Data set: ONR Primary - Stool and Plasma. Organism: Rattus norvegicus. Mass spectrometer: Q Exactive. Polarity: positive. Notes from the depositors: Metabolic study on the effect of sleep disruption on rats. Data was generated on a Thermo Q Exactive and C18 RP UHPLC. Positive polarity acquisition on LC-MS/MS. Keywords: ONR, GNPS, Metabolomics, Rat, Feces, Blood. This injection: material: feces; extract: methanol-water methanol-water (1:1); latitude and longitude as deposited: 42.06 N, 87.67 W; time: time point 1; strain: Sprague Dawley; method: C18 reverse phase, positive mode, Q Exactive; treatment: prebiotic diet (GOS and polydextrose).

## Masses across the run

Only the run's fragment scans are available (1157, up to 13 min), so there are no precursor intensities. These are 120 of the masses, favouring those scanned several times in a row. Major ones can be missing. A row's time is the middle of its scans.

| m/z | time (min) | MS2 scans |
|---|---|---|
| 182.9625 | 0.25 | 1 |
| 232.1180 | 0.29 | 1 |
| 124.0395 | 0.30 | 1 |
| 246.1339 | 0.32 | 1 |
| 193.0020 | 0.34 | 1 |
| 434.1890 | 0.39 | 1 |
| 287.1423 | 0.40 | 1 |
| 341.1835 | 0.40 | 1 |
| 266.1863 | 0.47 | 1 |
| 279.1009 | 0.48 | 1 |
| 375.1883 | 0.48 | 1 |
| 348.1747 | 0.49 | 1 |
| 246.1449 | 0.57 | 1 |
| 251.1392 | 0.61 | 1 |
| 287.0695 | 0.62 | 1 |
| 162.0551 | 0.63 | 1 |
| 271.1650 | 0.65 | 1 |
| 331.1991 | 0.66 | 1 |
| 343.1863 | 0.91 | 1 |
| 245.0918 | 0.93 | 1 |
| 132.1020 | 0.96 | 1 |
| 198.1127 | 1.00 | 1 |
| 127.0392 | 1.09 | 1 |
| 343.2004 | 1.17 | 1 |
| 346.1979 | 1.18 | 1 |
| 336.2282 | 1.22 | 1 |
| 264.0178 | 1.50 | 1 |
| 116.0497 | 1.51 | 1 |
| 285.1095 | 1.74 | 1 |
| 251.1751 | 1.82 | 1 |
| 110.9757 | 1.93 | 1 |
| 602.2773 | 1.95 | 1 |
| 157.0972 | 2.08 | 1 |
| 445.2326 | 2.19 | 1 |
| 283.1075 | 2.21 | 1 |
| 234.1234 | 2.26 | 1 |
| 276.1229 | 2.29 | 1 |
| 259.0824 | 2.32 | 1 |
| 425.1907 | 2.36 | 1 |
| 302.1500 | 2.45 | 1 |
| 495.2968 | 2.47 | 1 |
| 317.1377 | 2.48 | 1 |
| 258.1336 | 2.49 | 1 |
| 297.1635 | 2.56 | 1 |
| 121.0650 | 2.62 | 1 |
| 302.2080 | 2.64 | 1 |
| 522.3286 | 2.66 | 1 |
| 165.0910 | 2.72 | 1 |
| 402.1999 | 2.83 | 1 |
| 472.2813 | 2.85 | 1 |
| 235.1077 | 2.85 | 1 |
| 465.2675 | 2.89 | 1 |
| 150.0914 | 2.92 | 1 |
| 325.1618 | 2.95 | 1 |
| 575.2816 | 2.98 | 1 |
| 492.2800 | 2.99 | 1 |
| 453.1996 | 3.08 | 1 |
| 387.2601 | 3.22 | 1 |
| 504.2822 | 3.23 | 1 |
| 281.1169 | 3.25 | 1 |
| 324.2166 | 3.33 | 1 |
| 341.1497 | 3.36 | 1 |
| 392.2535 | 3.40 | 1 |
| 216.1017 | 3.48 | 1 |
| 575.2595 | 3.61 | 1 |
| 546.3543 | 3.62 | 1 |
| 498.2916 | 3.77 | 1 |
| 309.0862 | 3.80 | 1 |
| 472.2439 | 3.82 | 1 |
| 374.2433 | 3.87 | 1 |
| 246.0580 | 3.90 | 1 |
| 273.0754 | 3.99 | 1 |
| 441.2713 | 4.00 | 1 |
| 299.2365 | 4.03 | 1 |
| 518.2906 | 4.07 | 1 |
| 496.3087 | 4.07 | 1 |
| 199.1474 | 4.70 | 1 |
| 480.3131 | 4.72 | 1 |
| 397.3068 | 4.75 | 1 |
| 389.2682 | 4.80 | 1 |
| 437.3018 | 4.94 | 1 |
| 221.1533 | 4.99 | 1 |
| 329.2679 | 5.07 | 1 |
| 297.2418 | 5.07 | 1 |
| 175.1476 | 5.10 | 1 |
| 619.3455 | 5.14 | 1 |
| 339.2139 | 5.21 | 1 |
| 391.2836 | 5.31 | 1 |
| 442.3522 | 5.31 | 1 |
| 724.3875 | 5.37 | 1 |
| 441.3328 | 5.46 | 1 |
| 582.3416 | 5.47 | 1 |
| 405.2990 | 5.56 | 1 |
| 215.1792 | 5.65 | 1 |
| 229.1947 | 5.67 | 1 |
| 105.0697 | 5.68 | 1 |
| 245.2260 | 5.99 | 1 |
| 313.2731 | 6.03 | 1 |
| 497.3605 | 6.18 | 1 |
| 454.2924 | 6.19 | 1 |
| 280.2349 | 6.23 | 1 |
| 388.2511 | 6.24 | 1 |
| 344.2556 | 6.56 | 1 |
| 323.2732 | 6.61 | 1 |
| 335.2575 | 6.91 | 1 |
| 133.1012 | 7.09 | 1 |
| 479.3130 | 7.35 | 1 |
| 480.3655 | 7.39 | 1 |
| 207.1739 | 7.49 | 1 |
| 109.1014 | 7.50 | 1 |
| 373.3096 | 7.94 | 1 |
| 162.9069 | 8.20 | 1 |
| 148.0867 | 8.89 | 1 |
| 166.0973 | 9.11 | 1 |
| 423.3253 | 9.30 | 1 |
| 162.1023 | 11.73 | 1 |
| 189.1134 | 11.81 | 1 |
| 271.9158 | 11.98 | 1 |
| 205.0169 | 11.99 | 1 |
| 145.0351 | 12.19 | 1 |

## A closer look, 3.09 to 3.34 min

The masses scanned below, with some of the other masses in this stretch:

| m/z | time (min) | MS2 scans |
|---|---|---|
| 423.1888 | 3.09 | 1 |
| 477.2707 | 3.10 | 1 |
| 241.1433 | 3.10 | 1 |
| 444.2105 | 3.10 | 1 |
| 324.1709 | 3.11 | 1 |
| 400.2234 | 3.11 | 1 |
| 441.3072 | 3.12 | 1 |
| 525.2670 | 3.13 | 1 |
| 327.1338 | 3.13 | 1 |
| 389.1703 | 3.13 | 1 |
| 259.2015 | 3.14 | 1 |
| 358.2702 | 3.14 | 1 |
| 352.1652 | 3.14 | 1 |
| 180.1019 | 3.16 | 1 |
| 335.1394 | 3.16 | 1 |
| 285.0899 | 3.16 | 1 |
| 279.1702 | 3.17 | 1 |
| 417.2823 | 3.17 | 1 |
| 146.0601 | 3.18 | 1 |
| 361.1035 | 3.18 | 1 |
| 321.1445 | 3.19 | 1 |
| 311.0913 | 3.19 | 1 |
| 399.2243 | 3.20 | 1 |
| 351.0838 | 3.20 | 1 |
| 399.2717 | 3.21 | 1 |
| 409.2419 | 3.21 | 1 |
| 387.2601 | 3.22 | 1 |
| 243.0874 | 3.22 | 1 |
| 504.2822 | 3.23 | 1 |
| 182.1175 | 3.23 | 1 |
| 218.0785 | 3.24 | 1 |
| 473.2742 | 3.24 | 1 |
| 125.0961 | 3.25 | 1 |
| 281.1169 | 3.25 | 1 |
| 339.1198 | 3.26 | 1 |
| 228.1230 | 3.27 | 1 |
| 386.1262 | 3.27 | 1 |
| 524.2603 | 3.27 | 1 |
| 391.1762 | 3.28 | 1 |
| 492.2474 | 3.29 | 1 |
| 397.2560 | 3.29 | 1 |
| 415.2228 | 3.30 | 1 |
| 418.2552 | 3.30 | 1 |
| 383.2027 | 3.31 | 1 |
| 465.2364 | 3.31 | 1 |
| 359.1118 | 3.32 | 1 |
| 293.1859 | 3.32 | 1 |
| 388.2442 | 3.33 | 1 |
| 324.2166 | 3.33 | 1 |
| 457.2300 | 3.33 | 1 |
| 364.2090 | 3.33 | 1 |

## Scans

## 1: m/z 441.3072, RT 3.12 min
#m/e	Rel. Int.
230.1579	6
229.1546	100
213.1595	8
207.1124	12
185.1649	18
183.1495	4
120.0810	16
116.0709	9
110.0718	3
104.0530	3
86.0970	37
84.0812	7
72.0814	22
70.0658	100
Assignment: Likely formula C22H40N4O5 ([M+H]+, ion C22H41N4O5+). Likely class: Polypeptides.
Annotated peaks:
  70.0658 C4H8N+
  72.0814 C4H10N+
  84.0812 C5H10N+
  86.0970 C5H12N+
  116.0709 C5H10NO2+
  120.0810 C8H10N+
  185.1649 C10H21N2O+
  207.1124 C11H15N2O2+
  213.1595 C11H21N2O2+
  229.1546 C11H21N2O3+

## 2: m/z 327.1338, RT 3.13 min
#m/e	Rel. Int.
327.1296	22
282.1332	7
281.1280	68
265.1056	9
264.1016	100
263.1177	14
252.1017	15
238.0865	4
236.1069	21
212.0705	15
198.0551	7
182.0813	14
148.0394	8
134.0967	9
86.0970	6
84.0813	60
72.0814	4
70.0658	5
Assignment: Likely formula C18H18N2O4 ([M+H]+, ion C18H19N2O4+).
Annotated peaks:
  70.0658 C4H8N+
  72.0814 C4H10N+
  84.0813 C5H10N+
  86.0970 C5H12N+
  134.0967 C9H12N+
  148.0394 C8H6NO2+
  182.0813 C9H12NO3+
  198.0551 C12H8NO2+
  212.0705 C13H10NO2+
  236.1069 C16H14NO+ loss of C2H5NO3
  252.1017 C16H14NO2+ loss of C2H5NO2
  263.1177 C17H15N2O+ loss of CH2O2 + H2O
  264.1016 C17H14NO2+ loss of CH5NO2
  281.1280 C17H17N2O2+ loss of CH2O2
Structure candidates for C18H18N2O4 [M+H]+, most likely first:
  NC(CCCCN1C(=O)c2cccc3cccc(c23)C1=O)C(=O)O (in silico), p=0.18
  not listed, p=0.82

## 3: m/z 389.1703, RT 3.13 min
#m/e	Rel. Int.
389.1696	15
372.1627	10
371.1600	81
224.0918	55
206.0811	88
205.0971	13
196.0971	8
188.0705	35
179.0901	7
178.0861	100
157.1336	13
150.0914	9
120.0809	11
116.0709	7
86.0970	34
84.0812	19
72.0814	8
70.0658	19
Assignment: Ion formula C20H25N2O6+; adduct and structure open. Likely class: Carboxylic acids and derivatives.
Annotated peaks:
  70.0658 C4H8N+
  72.0814 C4H10N+
  84.0812 C5H10N+
  86.0970 C5H12N+
  116.0709 C5H10NO2+
  120.0809 C8H10N+
  150.0914 C9H12NO+
  157.1336 C8H17N2O+
  178.0861 C10H12NO2+
  188.0705 C11H10NO2+
  196.0971 C10H14NO3+
  205.0971 C11H13N2O2+
  206.0811 C11H12NO3+
  224.0918 C11H14NO4+
  371.1600 C20H23N2O5+ loss of H2O
  389.1696 precursor

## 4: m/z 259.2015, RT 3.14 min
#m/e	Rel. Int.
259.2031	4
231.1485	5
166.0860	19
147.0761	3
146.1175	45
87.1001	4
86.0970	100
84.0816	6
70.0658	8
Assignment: Likely formula C13H26N2O3 ([M+H]+, ion C13H27N2O3+). Likely class: Carboxylic acids and derivatives.
Annotated peaks:
  70.0658 C4H8N+
  84.0816 C5H10N+
  86.0970 C5H12N+
  146.1175 C7H16NO2+
  259.2031 precursor
Structure candidates for C13H26N2O3 [M+H]+, most likely first:
  Leu-leu-ome, COC(=O)C(CC(C)C)NC(=O)C(N)CC(C)C, p=0.10
  not listed, p=0.90

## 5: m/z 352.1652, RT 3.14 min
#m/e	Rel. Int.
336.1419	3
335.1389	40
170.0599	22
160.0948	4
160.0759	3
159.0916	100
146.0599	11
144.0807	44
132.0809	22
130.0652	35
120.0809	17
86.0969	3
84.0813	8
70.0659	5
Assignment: Neutral formula C20H21N3O3 ([M+H]+); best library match Trp-Phe, SMILES NC(Cc1c[nH]c2ccccc12)C(=O)NC(Cc1ccccc1)C(=O)O. (Organic acids and derivatives > Carboxylic acids and derivatives).
Annotated peaks:
  120.0809 C8H10N+ phenylalanine immonium
  130.0652 C9H8N+ indolylmethyl (quinolinium)
  132.0809 C9H10N+ (*Cc1c[nH]c2ccccc12)
  144.0807 C10H10N+
  146.0599 C9H8NO+
  159.0916 C10H11N2+ tryptophan immonium
  160.0759 C10H10NO+
  170.0599 C11H8NO+
  335.1389 C20H19N2O3+ loss of NH3

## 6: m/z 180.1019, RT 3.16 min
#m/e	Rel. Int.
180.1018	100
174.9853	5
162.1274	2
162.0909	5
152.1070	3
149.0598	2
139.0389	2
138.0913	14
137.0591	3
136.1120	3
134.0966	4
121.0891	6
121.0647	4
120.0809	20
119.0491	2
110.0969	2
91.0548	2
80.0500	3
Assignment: Ion formula C10H14NO2+; adduct and structure open.
Annotated peaks:
  80.0500 C5H6N+
  91.0548 C7H7+ loss of C3H7NO2
  110.0969 C7H12N+ loss of C3H2O2
  119.0491 C8H7O+ loss of C2H7NO
  120.0809 C8H10N+ loss of C2H4O2
  121.0647 C8H9O+ loss of C2H5NO
  121.0891 C8H11N+•
  134.0966 C9H12N+ loss of CH2O2
  136.1120 C9H14N+ loss of CO2
  137.0591 C8H9O2+ loss of C2H5N
  138.0913 C8H12NO+ loss of C2H2O
  149.0598 C9H9O2+ loss of CH5N
  152.1070 C9H14NO+ loss of CO
  162.0909 C10H12NO+ loss of H2O
  180.1018 precursor

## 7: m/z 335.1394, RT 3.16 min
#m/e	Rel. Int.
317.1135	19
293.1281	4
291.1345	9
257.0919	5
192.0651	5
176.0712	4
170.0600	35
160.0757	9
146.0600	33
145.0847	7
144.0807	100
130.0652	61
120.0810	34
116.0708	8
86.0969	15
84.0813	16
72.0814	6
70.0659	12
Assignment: Elutes with scan 5, and the two masses fit one molecule, C20H21N3O3, as [M+H]+ there and [M+H-NH3]+ here. The ion is then C20H19N2O3+.
Annotated peaks:
  70.0659 C4H8N+
  72.0814 C4H10N+
  84.0813 C5H10N+
  116.0708 C5H10NO2+
  120.0810 C8H10N+
  130.0652 C9H8N+
  144.0807 C10H10N+
  146.0600 C9H8NO+
  160.0757 C10H10NO+
  170.0600 C11H8NO+
  192.0651 C10H10NO3+
  257.0919 C14H13N2O3+ loss of C6H6
  293.1281 C18H17N2O2+ loss of C2H2O
Structure candidates for C20H20N2O4 [M+H-H2O]+, most likely first:
  O=C(O)C(Cc1ccccc1)NC(Cc1c[nH]c2ccccc12)C(=O)O, p=0.09
  O=C(NC(Cc1ccccc1)C(=O)O)C(O)Cc1c[nH]c2ccccc12 (in silico), p=0.06
  not listed, p=0.85

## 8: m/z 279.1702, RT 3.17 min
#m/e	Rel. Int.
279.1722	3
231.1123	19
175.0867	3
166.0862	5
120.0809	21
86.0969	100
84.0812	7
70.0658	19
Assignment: C15H22N2O3, [M+H]+: H-Leu-Phe-OH or an isomer (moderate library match). CC(C)CC(N)C(=O)NC(Cc1ccccc1)C(=O)O. Compound class: Organic acids and derivatives > Carboxylic acids and derivatives.
Annotated peaks:
  70.0658 C4H8N+
  84.0812 C5H10N+
  86.0969 C5H12N+
  120.0809 C8H10N+
  166.0862 C9H12NO2+
  279.1722 precursor

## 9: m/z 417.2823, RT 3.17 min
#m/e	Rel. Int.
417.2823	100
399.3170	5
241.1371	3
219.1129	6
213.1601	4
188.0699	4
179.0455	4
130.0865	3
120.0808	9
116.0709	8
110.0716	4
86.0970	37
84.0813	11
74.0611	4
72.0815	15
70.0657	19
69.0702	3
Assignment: Low-mass fragments fit 130.0865 C6H12NO2+, 120.0808 C8H10N+, 116.0709 C5H10NO2+, 110.0716 C5H8N3+, 86.0970 C5H12N+, 84.0813 C5H10N+, 72.0815 C4H10N+, 70.0657 C4H8N+, 69.0702 C5H9+. Commonly read as 120.0808 (phenylalanine immonium), 86.0970 (leucine or isoleucine immonium), 84.0813 (lysine or pipecolate immonium), though other structures fit. Formula candidates: C18H37N6O5+, score 0.20.

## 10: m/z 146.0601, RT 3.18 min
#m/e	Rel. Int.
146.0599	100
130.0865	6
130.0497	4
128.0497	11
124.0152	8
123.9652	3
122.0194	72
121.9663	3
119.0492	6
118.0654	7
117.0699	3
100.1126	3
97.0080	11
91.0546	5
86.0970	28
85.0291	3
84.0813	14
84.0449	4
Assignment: Ion formula C9H8NO+; adduct and structure open. This scan alone may not settle the call.

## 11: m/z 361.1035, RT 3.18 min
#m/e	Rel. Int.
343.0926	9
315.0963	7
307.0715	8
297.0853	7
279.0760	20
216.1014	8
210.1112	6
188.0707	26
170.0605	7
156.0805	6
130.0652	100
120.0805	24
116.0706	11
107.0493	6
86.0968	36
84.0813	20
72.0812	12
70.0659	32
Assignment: Formula candidates: C17H17N2O7+, score 0.58; C18H21N2O2S2+, score 0.42. The first would be C17H16N2O7 as [M+H]+. Under C17H17N2O7+: assigned product ions: 343.0926 C17H15N2O6+, 307.0715 C17H11N2O4+, 279.0760 C16H11N2O3+, 216.1014 C13H14NO2+, 188.0707 C11H10NO2+, 170.0605 C11H8NO+, 156.0805 C11H10N+, 130.0652 C9H8N+, 120.0805 C8H10N+, 116.0706 C5H10NO2+, 107.0493 C7H7O+, 84.0813 C5H10N+, 72.0812 C4H10N+, 70.0659 C4H8N+.

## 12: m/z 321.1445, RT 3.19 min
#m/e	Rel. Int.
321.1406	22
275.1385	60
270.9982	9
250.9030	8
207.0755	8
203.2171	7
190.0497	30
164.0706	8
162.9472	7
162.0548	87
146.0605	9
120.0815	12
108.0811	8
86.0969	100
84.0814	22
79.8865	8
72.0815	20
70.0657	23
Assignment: Tentative composition C16H21N2O5+.
Annotated peaks:
  70.0657 C4H8N+
  72.0815 C4H10N+
  84.0814 C5H10N+
  86.0969 C5H12N+
  108.0811 C7H10N+
  120.0815 C8H10N+
  146.0605 C9H8NO+
  162.0548 C9H8NO2+
  164.0706 C9H10NO2+
  190.0497 C10H8NO3+
  275.1385 C15H19N2O3+ loss of CH2O2

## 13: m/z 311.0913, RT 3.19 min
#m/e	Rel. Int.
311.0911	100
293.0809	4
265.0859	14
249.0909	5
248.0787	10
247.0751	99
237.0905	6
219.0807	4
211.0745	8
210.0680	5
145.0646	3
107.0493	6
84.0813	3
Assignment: Likely formula C18H14O5 ([M+H]+, ion C18H15O5+).
Annotated peaks:
  107.0493 C7H7O+
  219.0807 C16H11O+ loss of C2H4O4
  237.0905 C16H13O2+ loss of C2H2O3
  247.0751 C17H11O2+ loss of CH2O2 + H2O
  249.0909 C17H13O2+ loss of CH2O3
  265.0859 C17H13O3+ loss of CH2O2
  293.0809 C18H13O4+ loss of H2O
  311.0911 precursor

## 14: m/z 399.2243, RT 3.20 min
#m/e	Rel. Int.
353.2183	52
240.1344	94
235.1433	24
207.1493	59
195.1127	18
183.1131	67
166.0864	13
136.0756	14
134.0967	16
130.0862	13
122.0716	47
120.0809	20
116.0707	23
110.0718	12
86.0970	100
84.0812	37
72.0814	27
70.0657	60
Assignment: Tentative composition C18H31N4O6+.
Annotated peaks:
  70.0657 C4H8N+
  72.0814 C4H10N+
  84.0812 C5H10N+
  86.0970 C5H12N+
  110.0718 C5H8N3+
  116.0707 C5H10NO2+
  120.0809 C8H10N+
  122.0716 C6H8N3+
  130.0862 C6H12NO2+
  134.0967 C9H12N+
  136.0756 C8H10NO+
  166.0864 C9H12NO2+
  183.1131 C9H15N2O2+
  195.1127 C10H15N2O2+
  207.1493 C12H19N2O+
  240.1344 C11H18N3O3+
  353.2183 C17H29N4O4+ loss of CH2O2

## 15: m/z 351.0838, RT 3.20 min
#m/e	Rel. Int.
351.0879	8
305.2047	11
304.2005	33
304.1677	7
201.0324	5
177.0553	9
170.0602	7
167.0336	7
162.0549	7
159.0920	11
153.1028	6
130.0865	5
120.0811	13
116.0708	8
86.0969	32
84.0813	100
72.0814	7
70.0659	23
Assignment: Low-mass fragments fit 159.0920 C10H11N2+, 130.0865 C6H12NO2+, 120.0811 C8H10N+, 116.0708 C5H10NO2+, 86.0969 C5H12N+, 84.0813 C5H10N+, 72.0814 C4H10N+, 70.0659 C4H8N+. Commonly read as 86.0969 (leucine or isoleucine immonium), 84.0813 (lysine or pipecolate immonium), 70.0659 (proline immonium), though other structures fit.

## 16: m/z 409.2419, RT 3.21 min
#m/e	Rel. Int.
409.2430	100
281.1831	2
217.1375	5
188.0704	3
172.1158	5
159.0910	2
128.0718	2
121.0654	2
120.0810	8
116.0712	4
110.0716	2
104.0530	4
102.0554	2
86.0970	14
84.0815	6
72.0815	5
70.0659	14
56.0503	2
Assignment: Likely formula C18H34N4O5 ([M+Na]+, ion C18H34N4NaO5+). This ion alone may not settle the call.
Annotated peaks:
  56.0503 C3H6N+
  70.0659 C4H8N+
  72.0815 C4H10N+
  84.0815 C5H10N+
  86.0970 C5H12N+
  102.0554 C4H8NO2+
  110.0716 C5H8N3+
  116.0712 C5H10NO2+
  120.0810 C8H10N+
  121.0654 C8H9O+
  128.0718 C6H10NO2+
  159.0910 C10H11N2+
  188.0704 C11H10NO2+
  409.2430 precursor

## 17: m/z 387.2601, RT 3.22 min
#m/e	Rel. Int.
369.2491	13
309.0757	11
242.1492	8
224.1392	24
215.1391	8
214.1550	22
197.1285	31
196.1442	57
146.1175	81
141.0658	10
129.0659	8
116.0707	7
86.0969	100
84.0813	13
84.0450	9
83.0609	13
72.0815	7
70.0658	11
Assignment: Appears at about the same time as scan 16, and together they fit one molecule, C18H34N4O5, as [M+Na]+ there and [M+H]+ here. That would make the ion C18H35N4O5+.
Annotated peaks:
  70.0658 C4H8N+
  72.0815 C4H10N+
  83.0609 C4H7N2+
  84.0450 C4H6NO+
  84.0813 C5H10N+
  86.0969 C5H12N+
  116.0707 C5H10NO2+
  129.0659 C5H9N2O2+
  141.0658 C6H9N2O2+
  146.1175 C7H16NO2+
  196.1442 C10H18N3O+
  197.1285 C10H17N2O2+
  214.1550 C10H20N3O2+
  215.1391 C10H19N2O3+
  224.1392 C11H18N3O2+
  242.1492 C11H20N3O3+
  369.2491 C18H33N4O4+ loss of H2O

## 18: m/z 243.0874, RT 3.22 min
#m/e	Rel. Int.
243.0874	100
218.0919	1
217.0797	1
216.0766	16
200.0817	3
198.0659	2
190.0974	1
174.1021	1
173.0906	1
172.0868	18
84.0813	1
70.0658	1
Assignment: C12H10N4O2, seen as [M+H]+. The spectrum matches lumichrome, Cc1cc2nc3[nH]c(=O)[nH]c(=O)c3nc2cc1C (MSI level 2). Belongs to Pteridines and derivatives.
Annotated peaks:
  172.0868 C10H10N3+ loss of C2HNO2
  198.0659 C11H8N3O+ loss of CH3NO
  200.0817 C11H10N3O+ loss of HNCO
  216.0766 C11H10N3O2+ loss of HCN
  243.0874 precursor

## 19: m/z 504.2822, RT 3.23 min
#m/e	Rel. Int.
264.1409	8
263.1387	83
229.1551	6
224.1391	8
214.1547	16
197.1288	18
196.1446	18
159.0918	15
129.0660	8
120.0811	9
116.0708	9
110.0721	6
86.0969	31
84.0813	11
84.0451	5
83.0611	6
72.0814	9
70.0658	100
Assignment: Likely formula C25H37N5O6 ([M+H]+, ion C25H38N5O6+).
Annotated peaks:
  70.0658 C4H8N+
  72.0814 C4H10N+
  83.0611 C4H7N2+
  84.0451 C4H6NO+
  84.0813 C5H10N+
  86.0969 C5H12N+
  110.0721 C5H8N3+
  116.0708 C5H10NO2+
  120.0811 C8H10N+
  129.0660 C5H9N2O2+
  159.0918 C10H11N2+
  196.1446 C10H18N3O+
  197.1288 C10H17N2O2+
  214.1547 C10H20N3O2+
  224.1391 C11H18N3O2+
  229.1551 C11H21N2O3+
  263.1387 C14H19N2O3+
Structure candidates for C25H37N5O6 [M+H]+, most likely first:
  CCC(C)C(NC(=O)C(N)CCC(N)=O)C(=O)N1CCCC1C(=O)NC(Cc1ccccc1)C(=O)O (in silico), p=0.15
  CC(C)CC(NC(=O)C(N)CCC(N)=O)C(=O)N1CCCC1C(=O)NC(Cc1ccccc1)C(=O)O (in silico), p=0.03
  not listed, p=0.82

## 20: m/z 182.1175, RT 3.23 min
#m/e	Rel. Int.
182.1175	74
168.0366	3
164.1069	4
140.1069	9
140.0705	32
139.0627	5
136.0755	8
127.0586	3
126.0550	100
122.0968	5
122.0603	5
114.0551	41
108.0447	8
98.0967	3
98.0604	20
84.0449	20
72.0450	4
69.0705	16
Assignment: Ion formula C10H16NO2+; adduct and structure open.
Annotated peaks:
  69.0705 C5H9+
  72.0450 C3H6NO+
  84.0449 C4H6NO+ loss of C6H10O
  98.0604 C5H8NO+ loss of C5H8O
  108.0447 C6H6NO+ loss of C4H10O
  114.0551 C5H8NO2+ loss of C5H8
  122.0603 C7H8NO+ loss of C3H8O
  122.0968 C8H12N+ loss of C2H4O2
  126.0550 C6H8NO2+ loss of C4H8
  136.0755 C8H10NO+ loss of C2H6O
  140.0705 C7H10NO2+ loss of C3H6
  140.1069 C8H14NO+ loss of C2H2O
  164.1069 C10H14NO+ loss of H2O
  182.1175 precursor

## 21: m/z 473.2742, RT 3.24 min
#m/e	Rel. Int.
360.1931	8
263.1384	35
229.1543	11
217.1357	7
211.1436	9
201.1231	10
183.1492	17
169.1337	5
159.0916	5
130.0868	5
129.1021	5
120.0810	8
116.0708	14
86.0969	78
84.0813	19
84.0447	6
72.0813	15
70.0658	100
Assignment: Likely formula C25H36N4O5 ([M+H]+, ion C25H37N4O5+). Likely class: Polypeptides.
Annotated peaks:
  70.0658 C4H8N+
  72.0813 C4H10N+
  84.0447 C4H6NO+
  84.0813 C5H10N+
  86.0969 C5H12N+
  116.0708 C5H10NO2+
  120.0810 C8H10N+
  129.1021 C6H13N2O+
  130.0868 C6H12NO2+
  159.0916 C10H11N2+
  169.1337 C9H17N2O+
  183.1492 C10H19N2O+
  201.1231 C9H17N2O3+
  211.1436 C11H19N2O2+
  229.1543 C11H21N2O3+
  263.1384 C14H19N2O3+
  360.1931 C19H26N3O4+
Structure candidates for C25H36N4O5 [M+H]+, most likely first:
  CCC(C)C(N)C(=O)N1CCCC1C(=O)N1CCCC1C(=O)NC(Cc1ccccc1)C(=O)O (in silico), p=0.12
  CC(C)CC(N)C(=O)N1CCCC1C(=O)N1CCCC1C(=O)NC(Cc1ccccc1)C(=O)O (in silico), p=0.06
  not listed, p=0.82

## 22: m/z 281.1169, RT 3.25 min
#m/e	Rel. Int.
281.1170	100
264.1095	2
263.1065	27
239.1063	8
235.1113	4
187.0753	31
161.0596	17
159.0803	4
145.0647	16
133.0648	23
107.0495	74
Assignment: Ion formula C18H17O3+; adduct and structure open.
Annotated peaks:
  107.0495 C7H7O+
  133.0648 C9H9O+
  145.0647 C10H9O+
  159.0803 C11H11O+
  161.0596 C10H9O2+
  187.0753 C12H11O2+ loss of C6H6O
  235.1113 C17H15O+ loss of CH2O2
  239.1063 C16H15O2+ loss of C2H2O
  263.1065 C18H15O2+ loss of H2O
  281.1170 precursor

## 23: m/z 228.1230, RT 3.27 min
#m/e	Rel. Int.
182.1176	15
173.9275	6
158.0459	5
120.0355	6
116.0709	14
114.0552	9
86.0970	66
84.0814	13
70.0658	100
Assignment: Likely formula C11H17NO4 ([M+H]+, ion C11H18NO4+). Likely class: Carboxylic acids and derivatives.
Annotated peaks:
  70.0658 C4H8N+
  84.0814 C5H10N+
  86.0970 C5H12N+
  114.0552 C5H8NO2+
  116.0709 C5H10NO2+
  158.0459 C6H8NO4+ loss of C5H10
  182.1176 C10H16NO2+ loss of CH2O2

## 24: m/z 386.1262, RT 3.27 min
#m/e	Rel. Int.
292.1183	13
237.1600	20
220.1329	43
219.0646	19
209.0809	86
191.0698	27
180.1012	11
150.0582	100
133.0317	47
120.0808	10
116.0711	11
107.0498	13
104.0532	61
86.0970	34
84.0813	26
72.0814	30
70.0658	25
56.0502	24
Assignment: Likely formula C17H23NO7S ([M+H]+, ion C17H24NO7S+). Likely class: Carboxylic acids and derivatives.
Annotated peaks:
  56.0502 C3H6N+
  70.0658 C4H8N+
  72.0814 C4H10N+
  84.0813 C5H10N+
  86.0970 C5H12N+
  104.0532 C4H10NS+
  107.0498 C7H7O+
  116.0711 C5H10NO2+
  120.0808 C8H10N+
  133.0317 C5H9O2S+
  150.0582 C5H12NO2S+
  191.0698 C11H11O3+
  209.0809 C11H13O4+
  219.0646 C12H11O4+
  220.1329 C13H18NO2+
  292.1183 C15H18NO5+ loss of C2H6O2S

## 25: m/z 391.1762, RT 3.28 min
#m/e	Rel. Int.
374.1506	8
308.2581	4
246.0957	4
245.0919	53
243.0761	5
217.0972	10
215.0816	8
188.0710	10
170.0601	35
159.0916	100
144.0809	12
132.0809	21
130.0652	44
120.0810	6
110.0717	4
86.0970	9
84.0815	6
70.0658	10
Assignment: C22H22N4O3, seen as [M+H]+. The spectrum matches H-trp-trp-oh, NC(Cc1c[nH]c2ccccc12)C(=O)NC(Cc1c[nH]c2ccccc12)C(=O)O (MSI level 2). Stereochemistry is not determined. (Carboxylic acids and derivatives).
Annotated peaks:
  70.0658 C4H8N+
  84.0815 C5H10N+
  86.0970 C5H12N+
  120.0810 C8H10N+
  130.0652 C9H8N+ indolylmethyl (quinolinium)
  132.0809 C9H10N+ (*Cc1c[nH]c2ccccc12)
  144.0809 C10H10N+
  159.0916 C10H11N2+ tryptophan immonium
  170.0601 C11H8NO+
  188.0710 C11H10NO2+ (*C(Cc1c[nH]c2ccccc12)C(=O)O)
  215.0816 C12H11N2O2+
  217.0972 C12H13N2O2+
  243.0761 C13H11N2O3+
  245.0919 C13H13N2O3+
  374.1506 C22H20N3O3+ loss of NH3

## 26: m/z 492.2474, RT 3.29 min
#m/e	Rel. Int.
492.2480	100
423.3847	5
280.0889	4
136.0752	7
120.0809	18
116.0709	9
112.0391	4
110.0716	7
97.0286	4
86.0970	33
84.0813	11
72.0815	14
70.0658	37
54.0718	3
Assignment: Low-mass fragments fit 120.0809 C8H10N+, 116.0709 C5H10NO2+, 112.0391 C5H6NO2+, 110.0716 C5H8N3+, 97.0286 C5H5O2+, 86.0970 C5H12N+, 84.0813 C5H10N+, 72.0815 C4H10N+, 70.0658 C4H8N+. Commonly read as 120.0809 (phenylalanine immonium), 110.0716 (histidine immonium), 86.0970 (leucine or isoleucine immonium), though other structures fit.

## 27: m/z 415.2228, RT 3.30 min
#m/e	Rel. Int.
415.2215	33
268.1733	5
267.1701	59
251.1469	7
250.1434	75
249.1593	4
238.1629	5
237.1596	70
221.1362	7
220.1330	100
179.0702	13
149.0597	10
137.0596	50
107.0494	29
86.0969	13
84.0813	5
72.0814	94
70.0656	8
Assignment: Likely formula C23H30N2O5 ([M+H]+, ion C23H31N2O5+). Likely class: Phenols.
Annotated peaks:
  70.0656 C4H8N+
  72.0814 C4H10N+
  84.0813 C5H10N+
  86.0969 C5H12N+
  107.0494 C7H7O+
  137.0596 C8H9O2+
  149.0597 C9H9O2+
  179.0702 C10H11O3+
  220.1330 C13H18NO2+
  237.1596 C13H21N2O2+
  249.1593 C14H21N2O2+
  250.1434 C14H20NO3+
  267.1701 C14H23N2O3+
  415.2215 precursor
Structure candidates for C23H30N2O5 [M+H]+, most likely first:
  COc1cc(CCC(=O)NCCCCNC(=O)CCc2ccc(O)cc2)ccc1O (in silico), p=0.21
  not listed, p=0.79

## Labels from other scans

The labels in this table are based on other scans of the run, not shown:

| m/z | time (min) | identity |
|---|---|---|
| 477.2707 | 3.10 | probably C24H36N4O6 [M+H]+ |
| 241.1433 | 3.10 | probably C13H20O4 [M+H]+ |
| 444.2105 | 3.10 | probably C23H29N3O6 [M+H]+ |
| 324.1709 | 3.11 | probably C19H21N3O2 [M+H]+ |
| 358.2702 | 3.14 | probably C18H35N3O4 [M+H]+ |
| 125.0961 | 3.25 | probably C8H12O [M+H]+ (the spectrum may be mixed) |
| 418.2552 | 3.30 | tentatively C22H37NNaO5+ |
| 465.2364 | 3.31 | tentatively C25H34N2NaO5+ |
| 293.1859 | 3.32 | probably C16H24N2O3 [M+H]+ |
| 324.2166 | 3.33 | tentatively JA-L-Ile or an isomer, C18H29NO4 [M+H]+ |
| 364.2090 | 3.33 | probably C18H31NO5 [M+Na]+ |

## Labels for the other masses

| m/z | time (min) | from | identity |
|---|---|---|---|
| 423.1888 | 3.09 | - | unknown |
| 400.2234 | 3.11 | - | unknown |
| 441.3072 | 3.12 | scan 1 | probably C22H40N4O5 [M+H]+ |
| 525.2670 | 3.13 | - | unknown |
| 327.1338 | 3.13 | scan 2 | probably C18H18N2O4 [M+H]+ |
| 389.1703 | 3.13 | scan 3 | C20H25N2O6+ |
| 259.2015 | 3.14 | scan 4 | probably C13H26N2O3 [M+H]+ |
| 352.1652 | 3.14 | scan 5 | putatively Trp-Phe, C20H21N3O3 [M+H]+ |
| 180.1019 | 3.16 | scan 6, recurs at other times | C10H14NO2+ (perhaps background, or a peak's tail) |
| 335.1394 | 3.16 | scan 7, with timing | probably [M+H-NH3]+ of the molecule that gives 352.1652 (putatively Trp-Phe) |
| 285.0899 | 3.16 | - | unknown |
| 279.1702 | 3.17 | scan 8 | tentatively H-Leu-Phe-OH or an isomer, C15H22N2O3 [M+H]+ |
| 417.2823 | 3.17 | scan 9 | unknown |
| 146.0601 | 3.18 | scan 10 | probably C9H8NO+ |
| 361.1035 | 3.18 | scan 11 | unknown |
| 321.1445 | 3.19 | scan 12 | tentatively C16H21N2O5+ |
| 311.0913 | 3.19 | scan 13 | probably C18H14O5 [M+H]+ |
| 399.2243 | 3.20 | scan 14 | tentatively C18H31N4O6+ |
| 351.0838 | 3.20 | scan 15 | unknown |
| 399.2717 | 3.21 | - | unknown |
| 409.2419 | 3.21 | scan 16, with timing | probably [M+Na]+ of the molecule that gives 387.2601 (C18H34N4O5) |
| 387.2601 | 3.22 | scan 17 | probably C18H34N4O5 [M+H]+ |
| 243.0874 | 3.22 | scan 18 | putatively lumichrome, C12H10N4O2 [M+H]+ |
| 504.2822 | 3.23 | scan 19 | probably C25H37N5O6 [M+H]+ |
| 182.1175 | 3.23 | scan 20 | C10H16NO2+ |
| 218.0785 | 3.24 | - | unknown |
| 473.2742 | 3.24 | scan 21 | probably C25H36N4O5 [M+H]+ |
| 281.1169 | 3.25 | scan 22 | C18H17O3+ |
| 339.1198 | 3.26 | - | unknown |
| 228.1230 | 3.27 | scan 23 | probably C11H17NO4 [M+H]+ |
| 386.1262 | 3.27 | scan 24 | probably C17H23NO7S [M+H]+ |
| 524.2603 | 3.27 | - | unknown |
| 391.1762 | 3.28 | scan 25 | putatively H-trp-trp-oh, C22H22N4O3 [M+H]+ |
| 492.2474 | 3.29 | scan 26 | unknown |
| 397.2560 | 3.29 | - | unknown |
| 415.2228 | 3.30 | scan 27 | probably C23H30N2O5 [M+H]+ |
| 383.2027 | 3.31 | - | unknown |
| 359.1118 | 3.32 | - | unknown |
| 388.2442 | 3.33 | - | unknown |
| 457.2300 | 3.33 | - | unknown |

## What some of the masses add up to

- At 3.14 min, 2 masses probably come from one molecule, putatively Trp-Phe (C20H21N3O3): 352.1652 [M+H]+ and 335.1394 [M+H-NH3]+.
- At 3.22 min, 2 masses probably come from one molecule, C18H34N4O5: 387.2601 [M+H]+ and 409.2419 [M+Na]+.